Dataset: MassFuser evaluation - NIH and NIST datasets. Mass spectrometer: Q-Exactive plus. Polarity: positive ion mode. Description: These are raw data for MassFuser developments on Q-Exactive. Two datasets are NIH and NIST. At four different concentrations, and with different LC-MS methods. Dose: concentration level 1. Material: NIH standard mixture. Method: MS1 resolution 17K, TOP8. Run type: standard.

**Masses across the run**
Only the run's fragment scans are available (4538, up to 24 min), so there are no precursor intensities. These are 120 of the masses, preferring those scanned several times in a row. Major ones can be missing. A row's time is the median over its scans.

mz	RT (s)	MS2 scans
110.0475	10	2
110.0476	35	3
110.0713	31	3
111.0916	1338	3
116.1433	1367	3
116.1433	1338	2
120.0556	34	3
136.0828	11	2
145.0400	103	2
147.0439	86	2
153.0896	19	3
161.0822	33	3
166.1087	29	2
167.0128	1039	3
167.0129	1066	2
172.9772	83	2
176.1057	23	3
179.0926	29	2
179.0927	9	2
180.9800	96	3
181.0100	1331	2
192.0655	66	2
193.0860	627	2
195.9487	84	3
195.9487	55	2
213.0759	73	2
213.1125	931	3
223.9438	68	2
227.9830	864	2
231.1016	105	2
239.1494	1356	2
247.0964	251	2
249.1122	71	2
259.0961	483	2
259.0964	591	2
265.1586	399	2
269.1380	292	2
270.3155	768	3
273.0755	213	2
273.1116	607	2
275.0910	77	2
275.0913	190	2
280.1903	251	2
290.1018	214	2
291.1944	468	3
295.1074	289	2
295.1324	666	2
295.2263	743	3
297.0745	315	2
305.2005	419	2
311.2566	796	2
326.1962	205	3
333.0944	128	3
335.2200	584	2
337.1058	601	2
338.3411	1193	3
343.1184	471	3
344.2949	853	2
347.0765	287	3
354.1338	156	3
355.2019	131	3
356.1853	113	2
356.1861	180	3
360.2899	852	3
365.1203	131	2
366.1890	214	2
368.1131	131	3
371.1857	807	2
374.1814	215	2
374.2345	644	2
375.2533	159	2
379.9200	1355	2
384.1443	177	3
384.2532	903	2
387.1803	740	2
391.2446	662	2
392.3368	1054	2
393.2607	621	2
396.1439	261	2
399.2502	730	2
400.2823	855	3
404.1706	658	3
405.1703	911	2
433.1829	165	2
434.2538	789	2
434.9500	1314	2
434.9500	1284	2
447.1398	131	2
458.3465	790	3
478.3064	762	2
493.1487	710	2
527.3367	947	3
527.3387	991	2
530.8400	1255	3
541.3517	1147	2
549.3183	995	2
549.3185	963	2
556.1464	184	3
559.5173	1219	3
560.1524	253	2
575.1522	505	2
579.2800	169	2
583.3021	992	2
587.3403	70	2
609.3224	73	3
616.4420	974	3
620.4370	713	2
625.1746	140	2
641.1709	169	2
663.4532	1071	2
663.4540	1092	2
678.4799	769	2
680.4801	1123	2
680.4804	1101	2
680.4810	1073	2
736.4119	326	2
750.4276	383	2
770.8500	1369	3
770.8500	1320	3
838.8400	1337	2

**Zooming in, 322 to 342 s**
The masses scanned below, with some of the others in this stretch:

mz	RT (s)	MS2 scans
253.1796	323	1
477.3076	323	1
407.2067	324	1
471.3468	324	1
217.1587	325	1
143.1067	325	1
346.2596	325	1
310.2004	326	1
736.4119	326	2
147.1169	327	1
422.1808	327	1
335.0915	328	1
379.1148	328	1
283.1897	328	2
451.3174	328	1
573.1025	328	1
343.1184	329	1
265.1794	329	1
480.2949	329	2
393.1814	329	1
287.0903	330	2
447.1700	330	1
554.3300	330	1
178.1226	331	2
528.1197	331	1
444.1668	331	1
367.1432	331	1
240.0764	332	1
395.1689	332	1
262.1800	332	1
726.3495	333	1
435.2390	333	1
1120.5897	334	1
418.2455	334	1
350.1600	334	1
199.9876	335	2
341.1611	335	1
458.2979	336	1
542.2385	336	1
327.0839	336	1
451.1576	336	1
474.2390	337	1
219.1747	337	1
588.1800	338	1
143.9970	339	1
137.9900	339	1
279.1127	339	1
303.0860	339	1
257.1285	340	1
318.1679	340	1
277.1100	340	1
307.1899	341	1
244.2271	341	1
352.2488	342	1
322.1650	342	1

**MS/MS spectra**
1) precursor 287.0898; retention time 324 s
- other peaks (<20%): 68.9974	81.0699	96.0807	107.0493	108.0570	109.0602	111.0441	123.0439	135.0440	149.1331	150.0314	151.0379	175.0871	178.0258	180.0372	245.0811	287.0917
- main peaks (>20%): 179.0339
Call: Ion C16H15O5+, likely [M+H]+ of C16H14O5; structure open. Confidence 0.75.
Chance of each structure for C16H14O5 [M+H]+:
5,7-dihydroxy-4-(4-methoxyphenyl)-3,4-dihydrochromen-2-one, COc1ccc(C2CC(=O)Oc3cc(O)cc(O)c32)cc1: 0.12
something else: 0.88
Annotated peaks:
68.9974 C3HO2+
108.0570 C7H8O+•
111.0441 C6H7O2+ (loss of C10H8O3)
135.0440 C8H7O2+ (loss of C8H8O3)
179.0339 C9H7O4+ (loss of C7H8O)
287.0917 C16H15O5+ precursor

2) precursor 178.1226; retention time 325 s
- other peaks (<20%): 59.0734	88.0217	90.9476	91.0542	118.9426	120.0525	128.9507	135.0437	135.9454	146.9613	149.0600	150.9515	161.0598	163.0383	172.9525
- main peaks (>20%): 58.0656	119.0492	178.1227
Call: Likely trimethyl(phenacyl)azanium, C[N+](C)(C)CC(=O)c1ccccc1 (C11H16NO, [M]+). A better scan would help confirm this. Confidence 0.72.
Chance of each structure for C11H16NO [M]+:
trimethyl(phenacyl)azanium, C[N+](C)(C)CC(=O)c1ccccc1: 0.72
something else: 0.28
Annotated peaks:
58.0656 C3H8N+ dimethyliminium
91.0542 C7H7+ (loss of C4H9NO)
119.0492 C8H7O+ (loss of C3H9N)
178.1227 C11H16NO+ precursor

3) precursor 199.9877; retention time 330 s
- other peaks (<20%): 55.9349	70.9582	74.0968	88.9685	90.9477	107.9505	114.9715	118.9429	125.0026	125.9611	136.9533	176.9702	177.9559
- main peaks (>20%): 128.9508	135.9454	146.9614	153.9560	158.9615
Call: Likely inorganic or metal-containing ion. Confidence 0.80.

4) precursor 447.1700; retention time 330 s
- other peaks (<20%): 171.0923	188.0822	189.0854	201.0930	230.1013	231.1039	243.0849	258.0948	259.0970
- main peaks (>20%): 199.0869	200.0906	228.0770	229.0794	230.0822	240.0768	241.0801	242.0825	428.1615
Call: Best formula C19H20F2N8O3 as [M+H]+; not identified further.
Annotated peaks:
201.0930 C10H14FO3+
230.0822 C13H12NO3+
230.1013 C9H10N8+•
231.1039 C12H12FN4+
258.0948 C12H14F2NO3+ (loss of C7H7N7)
259.0970 C16H11N4+ (loss of C3H10F2N4O3)

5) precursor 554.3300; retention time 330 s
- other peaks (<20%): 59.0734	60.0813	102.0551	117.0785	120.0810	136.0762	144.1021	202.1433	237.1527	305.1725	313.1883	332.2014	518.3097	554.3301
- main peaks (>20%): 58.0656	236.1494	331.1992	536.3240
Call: Fragments with one fitting formula: 144.1021 C7H14NO2+, 120.0810 C8H10N+, 102.0551 C4H8NO2+, 58.0656 C3H8N+. Candidate ion formulas, none certain: C29H48NO9+, score 0.19. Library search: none.

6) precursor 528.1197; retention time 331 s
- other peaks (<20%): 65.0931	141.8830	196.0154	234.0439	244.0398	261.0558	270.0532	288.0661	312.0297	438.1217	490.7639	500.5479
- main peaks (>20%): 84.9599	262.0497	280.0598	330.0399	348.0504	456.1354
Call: Candidate ion formulas, none certain: C22H28NO10P2+, score 0.22; C26H23N3NaO6S+, score 0.10. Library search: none.

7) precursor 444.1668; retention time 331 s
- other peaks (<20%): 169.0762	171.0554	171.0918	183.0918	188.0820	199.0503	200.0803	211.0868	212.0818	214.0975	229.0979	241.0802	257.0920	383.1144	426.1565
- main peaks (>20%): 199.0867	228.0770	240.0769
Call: Ion C24H22N5O4+, likely [M+H]+ of C24H21N5O4; structure open. Confidence 0.98. Likely class: Diazanaphthalenes.
Annotated peaks:
171.0918 C11H11N2+
183.0918 C12H11N2+
188.0820 C10H10N3O+
199.0503 C11H7N2O2+
199.0867 C12H11N2O+
214.0975 C12H12N3O+
228.0770 C12H10N3O2+
229.0979 C13H13N2O2+
240.0769 C13H10N3O2+
257.0920 C14H13N2O3+ (loss of C10H9N3O)
426.1565 C24H20N5O3+ (loss of H2O)

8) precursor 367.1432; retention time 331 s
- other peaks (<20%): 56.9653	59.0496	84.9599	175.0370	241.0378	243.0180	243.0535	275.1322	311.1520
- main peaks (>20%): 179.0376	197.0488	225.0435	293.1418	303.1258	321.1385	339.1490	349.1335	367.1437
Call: Likely calcium adduct ion: CaC17H27O6+. Confidence 0.60.

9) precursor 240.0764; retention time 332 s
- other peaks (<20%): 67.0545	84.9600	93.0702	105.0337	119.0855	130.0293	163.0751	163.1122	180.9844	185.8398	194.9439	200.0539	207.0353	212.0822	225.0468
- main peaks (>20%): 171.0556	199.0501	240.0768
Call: Tentative composition C13H10N3O2+. Confidence 0.84.
Annotated peaks:
105.0337 C7H5O+ (loss of C6H5N3O)
171.0556 C10H7N2O+ (loss of C3H3NO)
199.0501 C11H7N2O2+ (loss of C2H3N)
212.0822 C12H10N3O+ (loss of CO)
240.0768 C13H10N3O2+ precursor

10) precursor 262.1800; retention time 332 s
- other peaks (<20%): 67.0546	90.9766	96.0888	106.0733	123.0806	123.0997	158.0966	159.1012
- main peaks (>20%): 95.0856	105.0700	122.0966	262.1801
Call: Composition C16H24NO2+; not identified further. Confidence 1.00.
Annotated peaks:
95.0856 C7H11+ (loss of C9H13NO2)
105.0700 C8H9+ (loss of C8H15NO2)
122.0966 C8H12N+ (loss of C8H12O2)
123.0806 C8H11O+ (loss of C8H13NO)
262.1801 C16H24NO2+ precursor

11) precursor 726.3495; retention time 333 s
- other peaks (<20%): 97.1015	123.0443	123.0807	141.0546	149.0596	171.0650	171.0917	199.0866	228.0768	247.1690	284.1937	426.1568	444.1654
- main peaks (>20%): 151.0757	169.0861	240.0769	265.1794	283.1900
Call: Fragments with one fitting formula: 171.0917 C11H11N2+, 141.0546 C7H9O3+, 123.0807 C8H11O+, 123.0443 C7H7O2+. Formula: undetermined. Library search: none.

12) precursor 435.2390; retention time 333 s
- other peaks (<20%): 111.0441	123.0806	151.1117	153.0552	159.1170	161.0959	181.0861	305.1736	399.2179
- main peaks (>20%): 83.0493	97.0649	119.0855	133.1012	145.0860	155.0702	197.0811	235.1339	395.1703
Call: [M+H]+ of C24H34O7; a weak lead is Penicyrone B, COc1c(C)c(C(C)(O)C=C(C)C(O)C(C)=CC2(C)OC(C)C3(C)OC23)oc(=O)c1C or something close to it. Confidence 0.64.
Chance of each structure for C24H34O7 [M+H]+:
Penicyrone B, COc1c(C)c(C(C)(O)C=C(C)C(O)C(C)=CC2(C)OC(C)C3(C)OC23)oc(=O)c1C: 0.20
Verrucosidinol, COc1c(C)c(C(C)(O)C(O)C(C)=CC(C)=CC2(C)OC(C)C3(C)OC23)oc(=O)c1C: 0.08
Methyl norpenicyrone, COc1cc(=O)oc(C(C)(O)C=C(C)C(OC)C(C)=CC2(C)OC(C)C3(C)OC23)c1C: 0.03
something else: 0.69
Annotated peaks:
83.0493 C5H7O+
97.0649 C6H9O+
111.0441 C6H7O2+
119.0855 C9H11+
123.0806 C8H11O+
133.1012 C10H13+
145.0860 C7H13O3+
151.1117 C10H15O+
153.0552 C8H9O3+
155.0702 C8H11O3+
159.1170 C12H15+
161.0959 C11H13O+
181.0861 C10H13O3+
197.0811 C10H13O4+
235.1339 C14H19O3+
305.1736 C18H25O4+ (loss of C6H10O3)
399.2179 C24H31O5+ (loss of 2 H2O)

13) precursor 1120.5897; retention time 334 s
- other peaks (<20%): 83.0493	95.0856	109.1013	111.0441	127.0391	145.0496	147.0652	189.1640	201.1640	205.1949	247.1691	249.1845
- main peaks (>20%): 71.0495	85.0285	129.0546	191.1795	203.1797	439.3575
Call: Ion C54H90NO23+, likely [M+NH4]+ of C54H86O23; structure open. Confidence 0.98. Likely class: Prenol lipids.
Chance of each structure for C54H86O23 [M+NH4]+:
Cyaonoside A, CC1OC(OC2C(O)C(C(=O)O)OC(OC3CCC4(C)C(CCC5(C)C4CC=C4C6CC(C)(C)CCC6(C(=O)OC6OC(CO)C(O)C(O)C6O)CCC45C)C3(C)C)C2OC2OC(CO)C(O)C(O)C2O)C(O)C(O)C1O: 0.21
CC1OC(OC2C(OC3C(OC4CCC5(C)C(CCC6(C)C5CC=C5C7CC(C)(C)CCC7(C(=O)OC7OC(CO)C(O)C(O)C7O)CCC56C)C4(C)C)OC(C(=O)O)C(O)C3O)OC(CO)C(O)C2O)C(O)C(O)C1O: 0.19
CC1OC(OC2C(O)C(CO)OC(OC3C(OC4CCC5(C)C(CCC6(C)C5CC=C5C7CC(C)(C)CCC7(C(=O)OC7OC(CO)C(O)C(O)C7O)CCC56C)C4(C)C)OC(C(=O)O)C(O)C3O)C2O)C(O)C(O)C1O: 0.09
CC1OC(OC2C(CO)OC(OC(=O)C34CCC(C)(C)CC3C3=CCC5C6(C)CCC(OC7OC(C(=O)O)C(O)C(O)C7OC7OC(CO)C(O)C(O)C7O)C(C)(C)C6CCC5(C)C3(C)CC4)C(O)C2O)C(O)C(O)C1O: 0.06
something else: 0.45
Annotated peaks:
71.0495 C4H7O+
83.0493 C5H7O+
85.0285 C4H5O2+
95.0856 C7H11+
109.1013 C8H13+
111.0441 C6H7O2+
127.0391 C6H7O3+
129.0546 C6H9O3+
145.0496 C6H9O4+
147.0652 C6H11O4+
189.1640 C14H21+
191.1795 C14H23+
201.1640 C15H21+
203.1797 C15H23+
205.1949 C15H25+
247.1691 C16H23O2+
249.1845 C16H25O2+
439.3575 C30H47O2+

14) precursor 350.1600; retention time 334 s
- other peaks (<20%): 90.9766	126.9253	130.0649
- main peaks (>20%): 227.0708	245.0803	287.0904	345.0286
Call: Ion C18H24NO6+, likely [M+NH4]+ of C18H20O6; structure open. Confidence 0.98. Likely class: Coumarins and derivatives.
Chance of each structure for C18H20O6 [M+NH4]+:
CCOC1c2c(ccc3ccc(=O)oc23)OC(C)(C)C1OC(C)=O (in silico): 0.14
something else: 0.86
Annotated peaks:
245.0803 C14H13O4+ (loss of C4H11NO2)
287.0904 C16H15O5+

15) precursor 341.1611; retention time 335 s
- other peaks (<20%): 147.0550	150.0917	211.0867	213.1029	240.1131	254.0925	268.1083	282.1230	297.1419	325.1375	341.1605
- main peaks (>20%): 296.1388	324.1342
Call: Tentative composition C18H21N4O3+. Confidence 0.63.
Annotated peaks:
240.1131 C14H14N3O+ (loss of C4H7NO2)
268.1083 C15H14N3O2+ (loss of C3H7NO)
282.1230 C16H16N3O2+ (loss of C2H5NO)
296.1388 C17H18N3O2+ (loss of CH3NO)
324.1342 C18H18N3O3+ (loss of NH3)
341.1605 C18H21N4O3+ precursor

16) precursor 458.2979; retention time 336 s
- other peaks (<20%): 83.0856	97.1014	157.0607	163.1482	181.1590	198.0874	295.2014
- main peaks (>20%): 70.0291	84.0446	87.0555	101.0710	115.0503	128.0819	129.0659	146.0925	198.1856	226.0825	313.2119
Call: Fragments with one fitting formula: 163.1482 C12H19+, 157.0607 C6H9N2O3+, 146.0925 C5H12N3O2+, 129.0659 C5H9N2O2+, 128.0819 C5H10N3O+, 115.0503 C4H7N2O2+, 101.0710 C4H9N2O+, 97.1014 C7H13+, 87.0555 C3H7N2O+, 84.0446 C4H6NO+, 83.0856 C6H11+, 70.0291 C3H4NO+. Commonly read as 84.0446 (glutamate or glutamine fragment), though other structures fit. Candidate ion formulas, none certain: C21H40N5O6+, score 0.45. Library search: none.

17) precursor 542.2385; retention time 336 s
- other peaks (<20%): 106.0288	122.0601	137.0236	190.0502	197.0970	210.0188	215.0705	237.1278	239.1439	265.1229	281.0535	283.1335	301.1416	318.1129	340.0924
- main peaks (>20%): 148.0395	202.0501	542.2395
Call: Ion C29H36NO9+, likely [M+H]+ of C29H35NO9; structure open. Confidence 0.94.
Chance of each structure for C29H35NO9 [M+H]+:
7-deacetylpyripyropene A, CC(=O)OCC1(C)C(OC(C)=O)CCC2(C)C1CC(O)C1(C)Oc3cc(-c4cccnc4)oc(=O)c3C(O)C21: 0.27
1-deacetylpyripyropene A, CC(=O)OCC1(C)C(O)CCC2(C)C1CC(OC(C)=O)C1(C)Oc3cc(-c4cccnc4)oc(=O)c3C(O)C21: 0.15
11-deacetyl pyripyropene A, CC(=O)OC1CCC2(C)C(CC(OC(C)=O)C3(C)Oc4cc(-c5cccnc5)oc(=O)c4C(O)C23)C1(C)CO: 0.05
something else: 0.53
Annotated peaks:
106.0288 C6H4NO+
122.0601 C7H8NO+
137.0236 C7H5O3+
148.0395 C8H6NO2+
190.0502 C10H8NO3+
202.0501 C11H8NO3+
215.0705 C13H11O3+
265.1229 C18H17O2+
283.1335 C18H19O3+
318.1129 C20H16NO3+
542.2395 C29H36NO9+ precursor

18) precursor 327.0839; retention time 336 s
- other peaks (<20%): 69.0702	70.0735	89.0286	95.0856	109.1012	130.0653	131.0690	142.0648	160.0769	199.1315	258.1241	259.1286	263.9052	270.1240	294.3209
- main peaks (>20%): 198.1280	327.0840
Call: Fragments with one fitting formula: 130.0653 C9H8N+, 69.0702 C5H9+. Commonly read as 130.0653 (indole methylene), though other structures fit. Formula: undetermined. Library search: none.

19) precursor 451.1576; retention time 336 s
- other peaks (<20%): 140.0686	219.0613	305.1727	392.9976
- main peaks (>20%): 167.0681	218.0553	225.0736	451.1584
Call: Formula: undetermined. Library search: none.

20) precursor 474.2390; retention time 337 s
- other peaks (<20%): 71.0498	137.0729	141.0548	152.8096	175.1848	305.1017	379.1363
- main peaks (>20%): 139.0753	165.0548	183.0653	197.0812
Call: Candidate ion formulas, none certain: C28H32N3O4+, score 0.41. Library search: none.

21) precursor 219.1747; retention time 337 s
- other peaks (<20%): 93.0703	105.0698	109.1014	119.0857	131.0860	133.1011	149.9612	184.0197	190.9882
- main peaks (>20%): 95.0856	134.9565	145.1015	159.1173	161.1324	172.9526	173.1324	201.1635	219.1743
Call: Composition C15H23O+; not identified further. Confidence 1.00.
Annotated peaks:
93.0703 C7H9+ (loss of C8H14O)
95.0856 C7H11+ (loss of C8H12O)
105.0698 C8H9+ (loss of C7H14O)
109.1014 C8H13+ (loss of C7H10O)
119.0857 C9H11+ (loss of C6H12O)
131.0860 C10H11+ (loss of C5H12O)
133.1011 C10H13+ (loss of C5H10O)
145.1015 C11H13+ (loss of C4H10O)
159.1173 C12H15+ (loss of C3H8O)
161.1324 C12H17+ (loss of C3H6O)
173.1324 C13H17+ (loss of C2H6O)
201.1635 C15H21+ (loss of H2O)
219.1743 C15H23O+ precursor

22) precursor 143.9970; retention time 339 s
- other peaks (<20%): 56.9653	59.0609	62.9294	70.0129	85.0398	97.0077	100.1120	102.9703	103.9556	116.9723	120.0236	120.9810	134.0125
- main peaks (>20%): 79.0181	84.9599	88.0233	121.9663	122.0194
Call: Fragments with one fitting formula: 79.0181 C5H3O+. Formula: undetermined. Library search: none.

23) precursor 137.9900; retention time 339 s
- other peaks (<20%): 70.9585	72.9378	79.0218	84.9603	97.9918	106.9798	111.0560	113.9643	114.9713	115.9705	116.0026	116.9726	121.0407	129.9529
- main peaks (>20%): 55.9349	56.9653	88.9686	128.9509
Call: Likely inorganic or metal-containing ion. Confidence 0.80.

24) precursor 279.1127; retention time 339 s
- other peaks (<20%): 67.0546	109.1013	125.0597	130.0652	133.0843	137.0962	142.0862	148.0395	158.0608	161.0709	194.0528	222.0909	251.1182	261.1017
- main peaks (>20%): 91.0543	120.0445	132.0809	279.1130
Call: [M+H]+, C17H14N2O2, CN1C(=O)c2ccccc2NC(=O)C1=Cc1ccccc1, 3-benzylidene-4-methyl-1H-1,4-benzodiazepine-2,5-dione [level 2].
Annotated peaks:
91.0543 C7H7+ benzyl/tropylium
120.0445 C7H6NO+ (loss of C10H9NO)
130.0652 C9H8N+ (loss of C8H7NO2)
132.0809 C9H10N+ (loss of C8H5NO2)
148.0395 C8H6NO2+ (loss of C9H9N)
158.0608 C10H8NO+ (loss of C7H7NO)
161.0709 C9H9N2O+ (loss of C8H6O)
222.0909 C15H12NO+ (loss of C2H3NO)
251.1182 C16H15N2O+ (loss of CO)
261.1017 C17H13N2O+ (loss of H2O)
279.1130 C17H15N2O2+ precursor

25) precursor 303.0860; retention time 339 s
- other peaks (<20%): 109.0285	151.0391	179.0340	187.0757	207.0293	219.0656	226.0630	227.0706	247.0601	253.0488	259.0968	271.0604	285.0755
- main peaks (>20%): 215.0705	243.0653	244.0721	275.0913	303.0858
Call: Ion C16H15O6+, likely [M+H]+ of C16H14O6; structure open. Confidence 0.90. Likely class: Benzopyrans.
Annotated peaks:
151.0391 C8H7O3+ (loss of C8H8O3)
179.0340 C9H7O4+ (loss of C7H8O2)
215.0705 C13H11O3+ (loss of C3H4O3)
227.0706 C14H11O3+ (loss of C2H4O3)
243.0653 C14H11O4+ (loss of C2H4O2)
244.0721 C14H12O4+•
247.0601 C13H11O5+ (loss of C3H4O)
259.0968 C15H15O4+ (loss of CO2)
271.0604 C15H11O5+ (loss of CH4O)
275.0913 C15H15O5+ (loss of CO)
285.0755 C16H13O5+ (loss of H2O)
303.0858 C16H15O6+ precursor

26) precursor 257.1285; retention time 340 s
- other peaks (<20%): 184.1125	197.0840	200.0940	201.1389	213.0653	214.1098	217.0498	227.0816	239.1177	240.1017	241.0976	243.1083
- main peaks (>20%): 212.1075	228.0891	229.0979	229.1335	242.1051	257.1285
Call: Composition C15H17N2O2+; not identified further. Confidence 1.00.
Annotated peaks:
184.1125 C13H14N+ (loss of C2H3NO2)
197.0840 C13H11NO+•
200.0940 C12H12N2O+•
201.1389 C13H17N2+ (loss of C2O2)
212.1075 C14H14NO+ (loss of CH3NO)
213.0653 C12H9N2O2+ (loss of C3H8)
227.0816 C13H11N2O2+ (loss of C2H6)
228.0891 C13H12N2O2+•
229.0979 C13H13N2O2+ (loss of C2H4)
229.1335 C14H17N2O+ (loss of CO)
239.1177 C15H15N2O+ (loss of H2O)
240.1017 C15H14NO2+ (loss of NH3)
241.0976 C14H13N2O2+ (loss of CH4)
242.1051 C14H14N2O2+•
257.1285 C15H17N2O2+ precursor

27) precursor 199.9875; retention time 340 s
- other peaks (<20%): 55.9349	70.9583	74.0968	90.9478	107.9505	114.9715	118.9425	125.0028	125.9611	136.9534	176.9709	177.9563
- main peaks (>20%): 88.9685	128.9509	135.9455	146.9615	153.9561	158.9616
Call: Likely inorganic or metal-containing ion. Confidence 0.80.

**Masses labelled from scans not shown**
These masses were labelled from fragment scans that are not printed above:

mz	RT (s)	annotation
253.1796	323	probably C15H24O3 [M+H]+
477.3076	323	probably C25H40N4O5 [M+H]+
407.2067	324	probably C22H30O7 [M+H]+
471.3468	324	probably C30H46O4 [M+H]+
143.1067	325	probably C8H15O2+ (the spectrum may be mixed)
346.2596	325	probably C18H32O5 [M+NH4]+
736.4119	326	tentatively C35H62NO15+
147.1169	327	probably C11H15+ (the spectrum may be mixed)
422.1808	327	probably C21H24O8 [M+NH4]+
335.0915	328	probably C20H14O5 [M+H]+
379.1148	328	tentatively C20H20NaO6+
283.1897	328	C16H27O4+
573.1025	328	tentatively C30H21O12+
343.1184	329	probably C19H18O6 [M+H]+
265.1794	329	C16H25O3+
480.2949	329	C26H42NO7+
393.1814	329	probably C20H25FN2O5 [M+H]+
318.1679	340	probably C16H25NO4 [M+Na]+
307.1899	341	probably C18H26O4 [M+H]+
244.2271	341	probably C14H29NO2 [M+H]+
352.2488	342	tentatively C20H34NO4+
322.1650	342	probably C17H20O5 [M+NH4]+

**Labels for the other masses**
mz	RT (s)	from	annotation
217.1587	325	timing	probably [M+H-2H2O]+ of the molecule that gives 253.1796 (C15H24O3)
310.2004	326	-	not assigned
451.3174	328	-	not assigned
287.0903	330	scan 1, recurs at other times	probably C16H14O5 [M+H]+ (perhaps background, or a peak's tail)
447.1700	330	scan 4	probably C19H20F2N8O3 [M+H]+
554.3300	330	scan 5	not assigned
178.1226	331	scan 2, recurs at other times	likely trimethyl(phenacyl)azanium, C11H16NO [M]+ (perhaps background, or a peak's tail)
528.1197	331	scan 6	not assigned
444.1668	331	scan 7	probably C24H21N5O4 [M+H]+
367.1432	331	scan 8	probably a calcium adduct ion
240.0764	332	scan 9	tentatively C13H10N3O2+
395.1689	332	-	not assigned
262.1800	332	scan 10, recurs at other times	C16H24NO2+ (perhaps background, or a peak's tail)
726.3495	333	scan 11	not assigned
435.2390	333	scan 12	tentatively Penicyrone B or an isomer, C24H34O7 [M+H]+
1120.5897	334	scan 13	probably C54H86O23 [M+NH4]+
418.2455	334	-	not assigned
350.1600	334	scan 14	probably C18H20O6 [M+NH4]+
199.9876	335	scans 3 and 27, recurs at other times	probably an inorganic or metal-containing ion (perhaps background, or a peak's tail)
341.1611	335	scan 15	tentatively C18H21N4O3+
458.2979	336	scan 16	not assigned
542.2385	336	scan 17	probably C29H35NO9 [M+H]+
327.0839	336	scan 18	not assigned
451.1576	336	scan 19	not assigned
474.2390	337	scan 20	not assigned
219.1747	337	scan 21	C15H23O+
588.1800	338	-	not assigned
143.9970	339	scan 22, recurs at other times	not assigned (perhaps background, or a peak's tail)
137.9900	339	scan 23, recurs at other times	probably an inorganic or metal-containing ion (perhaps background, or a peak's tail)
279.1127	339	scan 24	putatively 3-benzylidene-4-methyl-1H-1,4-benzodiazepine-2,5-dione, C17H14N2O2 [M+H]+
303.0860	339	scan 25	probably C16H14O6 [M+H]+
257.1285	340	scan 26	C15H17N2O2+
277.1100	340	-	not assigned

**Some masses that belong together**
- At 323 s, 2 masses probably come from one molecule, C15H24O3: 253.1796 [M+H]+ and 217.1587 [M+H-2H2O]+.